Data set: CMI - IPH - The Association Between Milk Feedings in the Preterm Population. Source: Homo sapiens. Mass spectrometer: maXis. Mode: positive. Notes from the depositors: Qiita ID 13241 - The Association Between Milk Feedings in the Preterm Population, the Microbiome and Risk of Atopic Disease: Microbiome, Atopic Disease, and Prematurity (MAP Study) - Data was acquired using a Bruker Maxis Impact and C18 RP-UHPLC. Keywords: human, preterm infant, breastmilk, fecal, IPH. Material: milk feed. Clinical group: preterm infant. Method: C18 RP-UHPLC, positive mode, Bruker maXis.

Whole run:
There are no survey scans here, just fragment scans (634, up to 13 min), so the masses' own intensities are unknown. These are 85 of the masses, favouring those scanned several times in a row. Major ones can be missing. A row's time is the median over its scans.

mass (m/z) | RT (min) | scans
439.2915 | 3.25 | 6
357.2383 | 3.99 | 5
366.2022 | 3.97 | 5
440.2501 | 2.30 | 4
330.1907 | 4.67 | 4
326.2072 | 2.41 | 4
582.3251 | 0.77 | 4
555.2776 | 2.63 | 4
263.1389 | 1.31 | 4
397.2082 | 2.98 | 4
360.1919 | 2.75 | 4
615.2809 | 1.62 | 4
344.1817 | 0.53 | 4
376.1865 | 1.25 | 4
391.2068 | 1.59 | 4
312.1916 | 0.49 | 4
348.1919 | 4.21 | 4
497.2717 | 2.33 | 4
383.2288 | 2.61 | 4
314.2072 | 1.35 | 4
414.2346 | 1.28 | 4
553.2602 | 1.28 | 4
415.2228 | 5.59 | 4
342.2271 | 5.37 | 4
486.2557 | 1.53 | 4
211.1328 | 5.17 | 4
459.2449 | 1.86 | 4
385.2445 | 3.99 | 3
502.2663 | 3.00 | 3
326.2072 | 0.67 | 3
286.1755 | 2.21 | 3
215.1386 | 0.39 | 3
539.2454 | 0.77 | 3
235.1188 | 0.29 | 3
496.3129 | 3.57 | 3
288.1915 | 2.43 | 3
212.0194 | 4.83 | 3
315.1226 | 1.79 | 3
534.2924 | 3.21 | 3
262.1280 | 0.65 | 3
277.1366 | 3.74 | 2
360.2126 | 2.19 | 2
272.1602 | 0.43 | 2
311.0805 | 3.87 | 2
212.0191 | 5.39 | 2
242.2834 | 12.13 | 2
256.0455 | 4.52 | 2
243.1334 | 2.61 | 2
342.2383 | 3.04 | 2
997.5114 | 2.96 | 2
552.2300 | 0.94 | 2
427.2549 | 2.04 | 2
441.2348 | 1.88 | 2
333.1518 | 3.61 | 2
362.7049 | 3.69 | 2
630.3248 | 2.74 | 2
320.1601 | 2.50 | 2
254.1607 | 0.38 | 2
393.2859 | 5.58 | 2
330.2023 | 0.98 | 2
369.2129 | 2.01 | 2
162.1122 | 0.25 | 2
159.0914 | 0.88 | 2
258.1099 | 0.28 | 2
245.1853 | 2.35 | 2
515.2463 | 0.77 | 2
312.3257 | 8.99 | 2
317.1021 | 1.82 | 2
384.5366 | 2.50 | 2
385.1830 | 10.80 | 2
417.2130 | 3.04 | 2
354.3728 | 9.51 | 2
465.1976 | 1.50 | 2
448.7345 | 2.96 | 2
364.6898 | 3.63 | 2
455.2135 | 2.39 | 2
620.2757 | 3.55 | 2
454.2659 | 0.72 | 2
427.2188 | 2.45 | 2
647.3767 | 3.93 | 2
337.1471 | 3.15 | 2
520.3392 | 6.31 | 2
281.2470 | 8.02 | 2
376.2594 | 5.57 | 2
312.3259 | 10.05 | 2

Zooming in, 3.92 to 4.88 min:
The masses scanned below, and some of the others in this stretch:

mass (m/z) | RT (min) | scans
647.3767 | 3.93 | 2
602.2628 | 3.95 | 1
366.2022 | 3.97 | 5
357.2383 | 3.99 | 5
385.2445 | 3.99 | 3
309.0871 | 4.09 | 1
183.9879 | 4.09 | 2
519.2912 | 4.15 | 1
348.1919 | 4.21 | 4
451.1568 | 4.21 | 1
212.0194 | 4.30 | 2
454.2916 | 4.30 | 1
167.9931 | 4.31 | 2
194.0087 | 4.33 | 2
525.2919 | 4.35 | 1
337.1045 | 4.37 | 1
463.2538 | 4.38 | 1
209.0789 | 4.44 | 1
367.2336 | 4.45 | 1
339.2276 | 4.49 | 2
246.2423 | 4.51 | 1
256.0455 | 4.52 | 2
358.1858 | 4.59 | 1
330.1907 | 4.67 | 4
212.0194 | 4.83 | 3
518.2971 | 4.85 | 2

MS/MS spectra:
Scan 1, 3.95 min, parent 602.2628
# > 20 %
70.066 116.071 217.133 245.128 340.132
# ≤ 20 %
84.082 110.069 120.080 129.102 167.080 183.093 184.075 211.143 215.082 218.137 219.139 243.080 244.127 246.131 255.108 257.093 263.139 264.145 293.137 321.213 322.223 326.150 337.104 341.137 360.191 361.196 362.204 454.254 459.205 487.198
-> C29H40N5O7S+; most likely C29H39N5O7S as [M+H]+. No structure assigned. Confidence 0.95.
Annotated peaks: m/z 459.205 C23H31N4O4S+; m/z 340.132 C15H22N3O4S+; m/z 321.213 C13H29N4O5+; m/z 263.139 C14H19N2O3+; m/z 245.128 C14H17N2O2+; m/z 217.133 C13H17N2O+; m/z 215.082 C12H11N2O2+; m/z 167.080 C6H9N5O+•; m/z 129.102 C6H13N2O+; m/z 120.080 C8H10N+; m/z 116.071 C5H10NO2+; m/z 70.066 C4H8N+
Ranked candidates for C29H39N5O7S [M+H]+: CSCCC(NC(=O)C1CCC(=O)N1)C(=O)N1CCCC1C(=O)NC(Cc1ccccc1)C(=O)N1CCCC1C(=O)O (in silico), p=0.22; something else, p=0.78

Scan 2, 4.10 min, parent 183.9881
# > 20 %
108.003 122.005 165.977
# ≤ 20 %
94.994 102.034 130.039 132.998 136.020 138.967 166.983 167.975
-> [M+H]+ of C7H5NOS2; best candidate, uncertain: 2-hydroxysulfanyl-1,3-benzothiazole, OSc1nc2ccccc2s1. Confidence 0.60.
Annotated peaks: m/z 165.977 C7H4NS2+; m/z 122.005 C6H4NS+; m/z 108.003 C6H4S+•
Ranked candidates for C7H5NOS2 [M+H]+: 2-hydroxysulfanyl-1,3-benzothiazole, OSc1nc2ccccc2s1, p=0.60; something else, p=0.40

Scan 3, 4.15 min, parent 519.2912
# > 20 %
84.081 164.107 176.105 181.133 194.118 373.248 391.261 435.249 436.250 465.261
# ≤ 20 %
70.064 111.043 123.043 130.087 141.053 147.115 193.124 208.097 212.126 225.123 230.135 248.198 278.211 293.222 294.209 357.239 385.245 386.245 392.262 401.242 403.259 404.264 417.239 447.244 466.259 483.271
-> Ion formula probably C24H43N2O10+. Confidence 0.69.
Annotated peaks: m/z 483.271 C24H39N2O8+; m/z 447.244 C21H37NO9+•; m/z 435.249 C23H35N2O6+; m/z 417.239 C23H33N2O5+; m/z 404.264 C20H38NO7+; m/z 403.259 C23H35N2O4+; m/z 401.242 C23H33N2O4+; m/z 373.248 C22H33N2O3+; m/z 357.239 C18H33N2O5+; m/z 293.222 C17H29N2O2+; m/z 278.211 C17H28NO2+; m/z 225.123 C11H17N2O3+; m/z 208.097 C11H14NO3+; m/z 194.118 C11H16NO2+; m/z 181.133 C10H17N2O+; m/z 164.107 C10H14NO+; m/z 130.087 C6H12NO2+; m/z 123.043 C7H7O2+; m/z 111.043 C6H7O2+; m/z 84.081 C5H10N+; m/z 70.064 C4H8N+

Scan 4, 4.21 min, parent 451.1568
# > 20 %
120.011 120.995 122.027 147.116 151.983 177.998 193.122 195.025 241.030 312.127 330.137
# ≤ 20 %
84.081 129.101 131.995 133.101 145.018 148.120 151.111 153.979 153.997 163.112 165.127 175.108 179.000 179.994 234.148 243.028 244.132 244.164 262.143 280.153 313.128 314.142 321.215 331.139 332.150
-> Fragments with one fitting formula: 165.127 C11H17O+, 151.111 C10H15O+, 147.116 C11H15+, 133.101 C10H13+, 84.081 C5H10N+. No confident formula. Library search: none.

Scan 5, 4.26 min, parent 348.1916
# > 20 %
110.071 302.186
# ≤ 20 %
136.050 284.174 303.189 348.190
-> Ion formula probably C18H26N3O4+. Confidence 0.72.
Annotated peaks: m/z 348.190 C18H26N3O4+ precursor; m/z 302.186 C17H24N3O2+; m/z 136.050 C6H6N3O+; m/z 110.071 C5H8N3+

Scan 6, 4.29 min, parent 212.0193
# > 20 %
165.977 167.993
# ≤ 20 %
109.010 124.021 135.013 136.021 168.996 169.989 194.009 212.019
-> [M+H]+ of C9H9NOS2, probably 2-(1,3-benzothiazol-2-ylsulfanyl)ethanol, OCCSc1nc2ccccc2s1. Confidence 0.73.
Annotated peaks: m/z 212.019 C9H10NOS2+ precursor; m/z 194.009 C9H8NS2+; m/z 167.993 C7H6NS2+; m/z 165.977 C7H4NS2+; m/z 136.021 C7H6NS+ (*c1nc2ccccc2s1); m/z 135.013 C7H5NS+•; m/z 124.021 C6H6NS+
Ranked candidates for C9H9NOS2 [M+H]+: 2-(1,3-benzothiazol-2-ylsulfanyl)ethanol, OCCSc1nc2ccccc2s1, p=0.73; 1-(1,3-benzothiazol-2-ylsulfanyl)ethanol, CC(O)Sc1nc2ccccc2s1, p=0.03; 2-(2,1-benzothiazol-3-ylsulfanyl)ethanol, OCCSc1snc2ccccc12, p=0.03; something else, p=0.21

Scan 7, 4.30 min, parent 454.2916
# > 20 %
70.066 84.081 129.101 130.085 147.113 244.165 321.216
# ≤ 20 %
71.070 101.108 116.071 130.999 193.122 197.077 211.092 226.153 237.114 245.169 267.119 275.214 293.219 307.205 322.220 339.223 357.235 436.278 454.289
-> C23H40N3O6+; most likely C23H39N3O6 as [M+H]+. No structure assigned. Confidence 0.97. Likely class: Carboxylic acids and derivatives.
Annotated peaks: m/z 454.289 C23H40N3O6+ precursor; m/z 436.278 C23H38N3O5+; m/z 321.216 C18H29N2O3+; m/z 307.205 C22H27O+; m/z 244.165 C11H22N3O3+; m/z 211.092 C6H15N2O6+; m/z 193.122 C12H17O2+; m/z 147.113 C6H15N2O2+; m/z 130.085 C6H12NO2+; m/z 129.101 C6H13N2O+; m/z 116.071 C5H10NO2+; m/z 101.108 C5H13N2+; m/z 84.081 C5H10N+; m/z 70.066 C4H8N+

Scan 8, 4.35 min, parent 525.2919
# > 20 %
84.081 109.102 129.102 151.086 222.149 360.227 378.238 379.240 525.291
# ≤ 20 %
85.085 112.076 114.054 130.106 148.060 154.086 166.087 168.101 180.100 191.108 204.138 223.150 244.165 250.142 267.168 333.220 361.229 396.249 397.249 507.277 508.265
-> Mass differences fit C5H7NO3 to 396.249. Fragments with one fitting formula: 154.086 C8H12NO2+, 151.086 C8H11N2O+, 114.054 C5H8NO2+, 84.081 C5H10N+. Tentative formulas, best first: C26H37N8O4+, score 0.08. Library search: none.

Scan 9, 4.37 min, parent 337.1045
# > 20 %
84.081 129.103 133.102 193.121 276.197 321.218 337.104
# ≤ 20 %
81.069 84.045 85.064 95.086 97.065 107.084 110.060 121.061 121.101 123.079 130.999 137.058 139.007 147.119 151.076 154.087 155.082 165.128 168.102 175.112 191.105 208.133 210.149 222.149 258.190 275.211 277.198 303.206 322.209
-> Fragments with one fitting formula: 168.102 C9H14NO2+, 121.101 C9H13+, 110.060 C6H8NO+, 97.065 C6H9O+, 95.086 C7H11+, 84.081 C5H10N+, 84.045 C4H6NO+, 81.069 C6H9+. No confident formula. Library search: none.

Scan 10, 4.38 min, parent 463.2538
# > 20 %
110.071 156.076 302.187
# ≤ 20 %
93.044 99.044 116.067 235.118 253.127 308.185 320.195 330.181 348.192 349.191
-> C23H35N4O6+; most likely C23H34N4O6 as [M+H]+. No structure assigned. Confidence 0.78.
Annotated peaks: m/z 349.191 C22H25N2O2+; m/z 348.192 C18H26N3O4+; m/z 330.181 C18H24N3O3+; m/z 320.195 C17H26N3O3+; m/z 308.185 C17H26NO4+; m/z 302.187 C19H26O3+•; m/z 235.118 C11H15N4O2+; m/z 156.076 C6H10N3O2+; m/z 110.071 C5H8N3+; m/z 99.044 C5H7O2+; m/z 93.044 C5H5N2+

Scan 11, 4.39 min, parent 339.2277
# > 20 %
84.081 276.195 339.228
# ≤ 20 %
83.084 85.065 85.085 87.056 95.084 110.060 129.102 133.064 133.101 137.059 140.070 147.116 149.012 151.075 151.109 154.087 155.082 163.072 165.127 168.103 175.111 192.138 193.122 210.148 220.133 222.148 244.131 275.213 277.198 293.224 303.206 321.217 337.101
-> The ion is C18H31N2O4+. Confidence 0.99.
Annotated peaks: m/z 339.228 C18H31N2O4+ precursor; m/z 321.217 C18H29N2O3+; m/z 303.206 C18H27N2O2+; m/z 276.195 C17H26NO2+; m/z 222.148 C13H20NO2+; m/z 220.133 C13H18NO2+; m/z 210.148 C12H20NO2+; m/z 193.122 C12H17O2+; m/z 192.138 C12H18NO+; m/z 175.111 C12H15O+; m/z 165.127 C11H17O+; m/z 151.075 C9H11O2+; m/z 147.116 C11H15+; m/z 140.070 C7H10NO2+; m/z 137.059 C8H9O2+; m/z 133.101 C10H13+; m/z 133.064 C9H9O+; m/z 129.102 C6H13N2O+; m/z 110.060 C6H8NO+; m/z 87.056 C3H7N2O+; m/z 85.065 C5H9O+; m/z 84.081 C5H10N+; m/z 83.084 C6H11+

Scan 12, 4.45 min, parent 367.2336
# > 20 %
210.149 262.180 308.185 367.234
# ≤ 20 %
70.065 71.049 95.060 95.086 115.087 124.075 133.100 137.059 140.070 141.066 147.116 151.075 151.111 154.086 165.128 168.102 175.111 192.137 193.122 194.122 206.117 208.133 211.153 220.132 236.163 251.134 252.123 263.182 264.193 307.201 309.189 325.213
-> Fragments with one fitting formula: 168.102 C9H14NO2+, 165.128 C11H17O+, 147.116 C11H15+, 141.066 C6H9N2O2+, 115.087 C5H11N2O+, 95.086 C7H11+, 95.060 C5H7N2+, 71.049 C4H7O+, 70.065 C4H8N+. Tentative formulas, best first: C18H31N4O4+, score 0.29. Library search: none.

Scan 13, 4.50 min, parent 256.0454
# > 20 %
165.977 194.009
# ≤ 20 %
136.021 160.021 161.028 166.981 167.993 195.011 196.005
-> [M+H]+ of C11H13NO2S2, probably 2-[2-(1,3-benzothiazol-2-ylsulfanyl)ethoxy]ethanol, OCCOCCSc1nc2ccccc2s1. Confidence 0.79.
Annotated peaks: m/z 194.009 C9H8NS2+ (*CCSc1nc2ccccc2s1); m/z 167.993 C7H6NS2+ (*Sc1nc2ccccc2s1); m/z 165.977 C7H4NS2+ (*Sc1nc2ccccc2s1); m/z 136.021 C7H6NS+ (*c1nc2ccccc2s1)
Ranked candidates for C11H13NO2S2 [M+H]+: 2-[2-(1,3-benzothiazol-2-ylsulfanyl)ethoxy]ethanol, OCCOCCSc1nc2ccccc2s1, p=0.79; something else, p=0.21

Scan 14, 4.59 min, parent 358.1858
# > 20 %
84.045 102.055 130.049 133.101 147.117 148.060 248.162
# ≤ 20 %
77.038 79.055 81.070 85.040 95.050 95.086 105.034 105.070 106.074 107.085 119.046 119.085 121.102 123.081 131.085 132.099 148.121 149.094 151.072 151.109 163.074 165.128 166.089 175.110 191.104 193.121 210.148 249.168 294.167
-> The ion is C17H28NO7+. Confidence 1.00.
Annotated peaks: m/z 210.148 C12H20NO2+; m/z 165.128 C11H17O+; m/z 163.074 C10H11O2+; m/z 148.060 C5H10NO4+; m/z 147.117 C11H15+; m/z 133.101 C10H13+; m/z 131.085 C10H11+; m/z 130.049 C5H8NO3+; m/z 123.081 C8H11O+; m/z 119.085 C9H11+; m/z 107.085 C8H11+; m/z 105.070 C8H9+; m/z 102.055 C4H8NO2+; m/z 95.086 C7H11+; m/z 95.050 C6H7O+; m/z 84.045 C4H6NO+; m/z 81.070 C6H9+; m/z 79.055 C6H7+; m/z 77.038 C6H5+

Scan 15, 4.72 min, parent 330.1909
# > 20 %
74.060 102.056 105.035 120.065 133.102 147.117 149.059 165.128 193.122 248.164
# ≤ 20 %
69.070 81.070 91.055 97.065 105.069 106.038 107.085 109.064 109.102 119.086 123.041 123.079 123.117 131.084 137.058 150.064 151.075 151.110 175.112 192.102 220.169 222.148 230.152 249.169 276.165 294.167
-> The ion is C16H28NO6+. Confidence 1.00.
Annotated peaks: m/z 248.164 C15H22NO2+; m/z 230.152 C15H20NO+; m/z 222.148 C13H20NO2+; m/z 220.169 C14H22NO+; m/z 193.122 C12H17O2+; m/z 175.112 C12H15O+; m/z 151.075 C9H11O2+; m/z 149.059 C9H9O2+; m/z 147.117 C11H15+; m/z 133.102 C10H13+; m/z 123.117 C9H15+; m/z 123.079 C8H11O+; m/z 119.086 C9H11+; m/z 109.064 C7H9O+; m/z 107.085 C8H11+; m/z 105.069 C8H9+; m/z 97.065 C6H9O+; m/z 91.055 C7H7+; m/z 81.070 C6H9+; m/z 69.070 C5H9+

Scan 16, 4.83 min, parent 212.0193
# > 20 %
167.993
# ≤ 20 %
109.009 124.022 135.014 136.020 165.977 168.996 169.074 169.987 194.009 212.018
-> [M+H]+ of C9H9NOS2, probably 2-(1,3-benzothiazol-2-ylsulfanyl)ethanol, OCCSc1nc2ccccc2s1. Confidence 0.73.
Annotated peaks: m/z 212.018 C9H10NOS2+ precursor; m/z 194.009 C9H8NS2+; m/z 167.993 C7H6NS2+; m/z 165.977 C7H4NS2+; m/z 135.014 C7H5NS+•; m/z 124.022 C6H6NS+
Ranked candidates for C9H9NOS2 [M+H]+: 2-(1,3-benzothiazol-2-ylsulfanyl)ethanol, OCCSc1nc2ccccc2s1, p=0.73; 1-(1,3-benzothiazol-2-ylsulfanyl)ethanol, CC(O)Sc1nc2ccccc2s1, p=0.03; 2-(2,1-benzothiazol-3-ylsulfanyl)ethanol, OCCSc1snc2ccccc12, p=0.03; something else, p=0.21

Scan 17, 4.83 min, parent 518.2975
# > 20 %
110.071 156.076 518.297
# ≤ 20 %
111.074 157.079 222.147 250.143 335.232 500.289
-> Fragments with one fitting formula: 156.076 C6H10N3O2+, 110.071 C5H8N3+. No confident formula. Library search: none.

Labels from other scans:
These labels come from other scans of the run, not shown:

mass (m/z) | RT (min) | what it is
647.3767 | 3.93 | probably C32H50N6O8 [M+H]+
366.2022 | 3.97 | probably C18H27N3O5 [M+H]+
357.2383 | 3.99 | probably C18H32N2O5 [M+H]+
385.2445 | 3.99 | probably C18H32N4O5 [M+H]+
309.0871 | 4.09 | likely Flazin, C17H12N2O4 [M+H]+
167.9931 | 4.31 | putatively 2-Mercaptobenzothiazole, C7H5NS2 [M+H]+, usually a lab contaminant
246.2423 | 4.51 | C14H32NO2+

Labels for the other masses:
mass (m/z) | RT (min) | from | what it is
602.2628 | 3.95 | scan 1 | probably C29H39N5O7S [M+H]+
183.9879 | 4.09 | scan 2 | tentatively 2-hydroxysulfanyl-1,3-benzothiazole, C7H5NOS2 [M+H]+, usually a lab contaminant
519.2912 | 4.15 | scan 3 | tentatively C24H43N2O10+
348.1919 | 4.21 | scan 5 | tentatively C18H26N3O4+
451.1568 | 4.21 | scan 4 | unknown
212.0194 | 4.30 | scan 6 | likely 2-(1,3-benzothiazol-2-ylsulfanyl)ethanol, C9H9NOS2 [M+H]+, usually a lab contaminant
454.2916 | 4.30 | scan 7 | probably C23H39N3O6 [M+H]+
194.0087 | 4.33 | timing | probably [M+H-H2O]+ of the molecule that gives 212.0194 (likely 2-(1,3-benzothiazol-2-ylsulfanyl)ethanol), usually a lab contaminant
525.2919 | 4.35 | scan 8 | unknown
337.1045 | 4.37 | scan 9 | unknown
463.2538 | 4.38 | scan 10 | probably C23H34N4O6 [M+H]+
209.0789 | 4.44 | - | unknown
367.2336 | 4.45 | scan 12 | unknown
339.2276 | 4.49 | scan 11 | C18H31N2O4+
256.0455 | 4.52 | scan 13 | likely 2-[2-(1,3-benzothiazol-2-ylsulfanyl)ethoxy]ethanol, C11H13NO2S2 [M+H]+, usually a lab contaminant
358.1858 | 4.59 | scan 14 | C17H28NO7+
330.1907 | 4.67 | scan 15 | C16H28NO6+
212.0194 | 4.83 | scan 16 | likely 2-(1,3-benzothiazol-2-ylsulfanyl)ethanol, C9H9NOS2 [M+H]+, usually a lab contaminant
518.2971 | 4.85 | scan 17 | unknown

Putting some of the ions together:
- At 4.30 min, 2 masses probably come from one molecule, likely 2-(1,3-benzothiazol-2-ylsulfanyl)ethanol (C9H9NOS2), usually a lab contaminant: 212.0194 [M+H]+ and 194.0087 [M+H-H2O]+.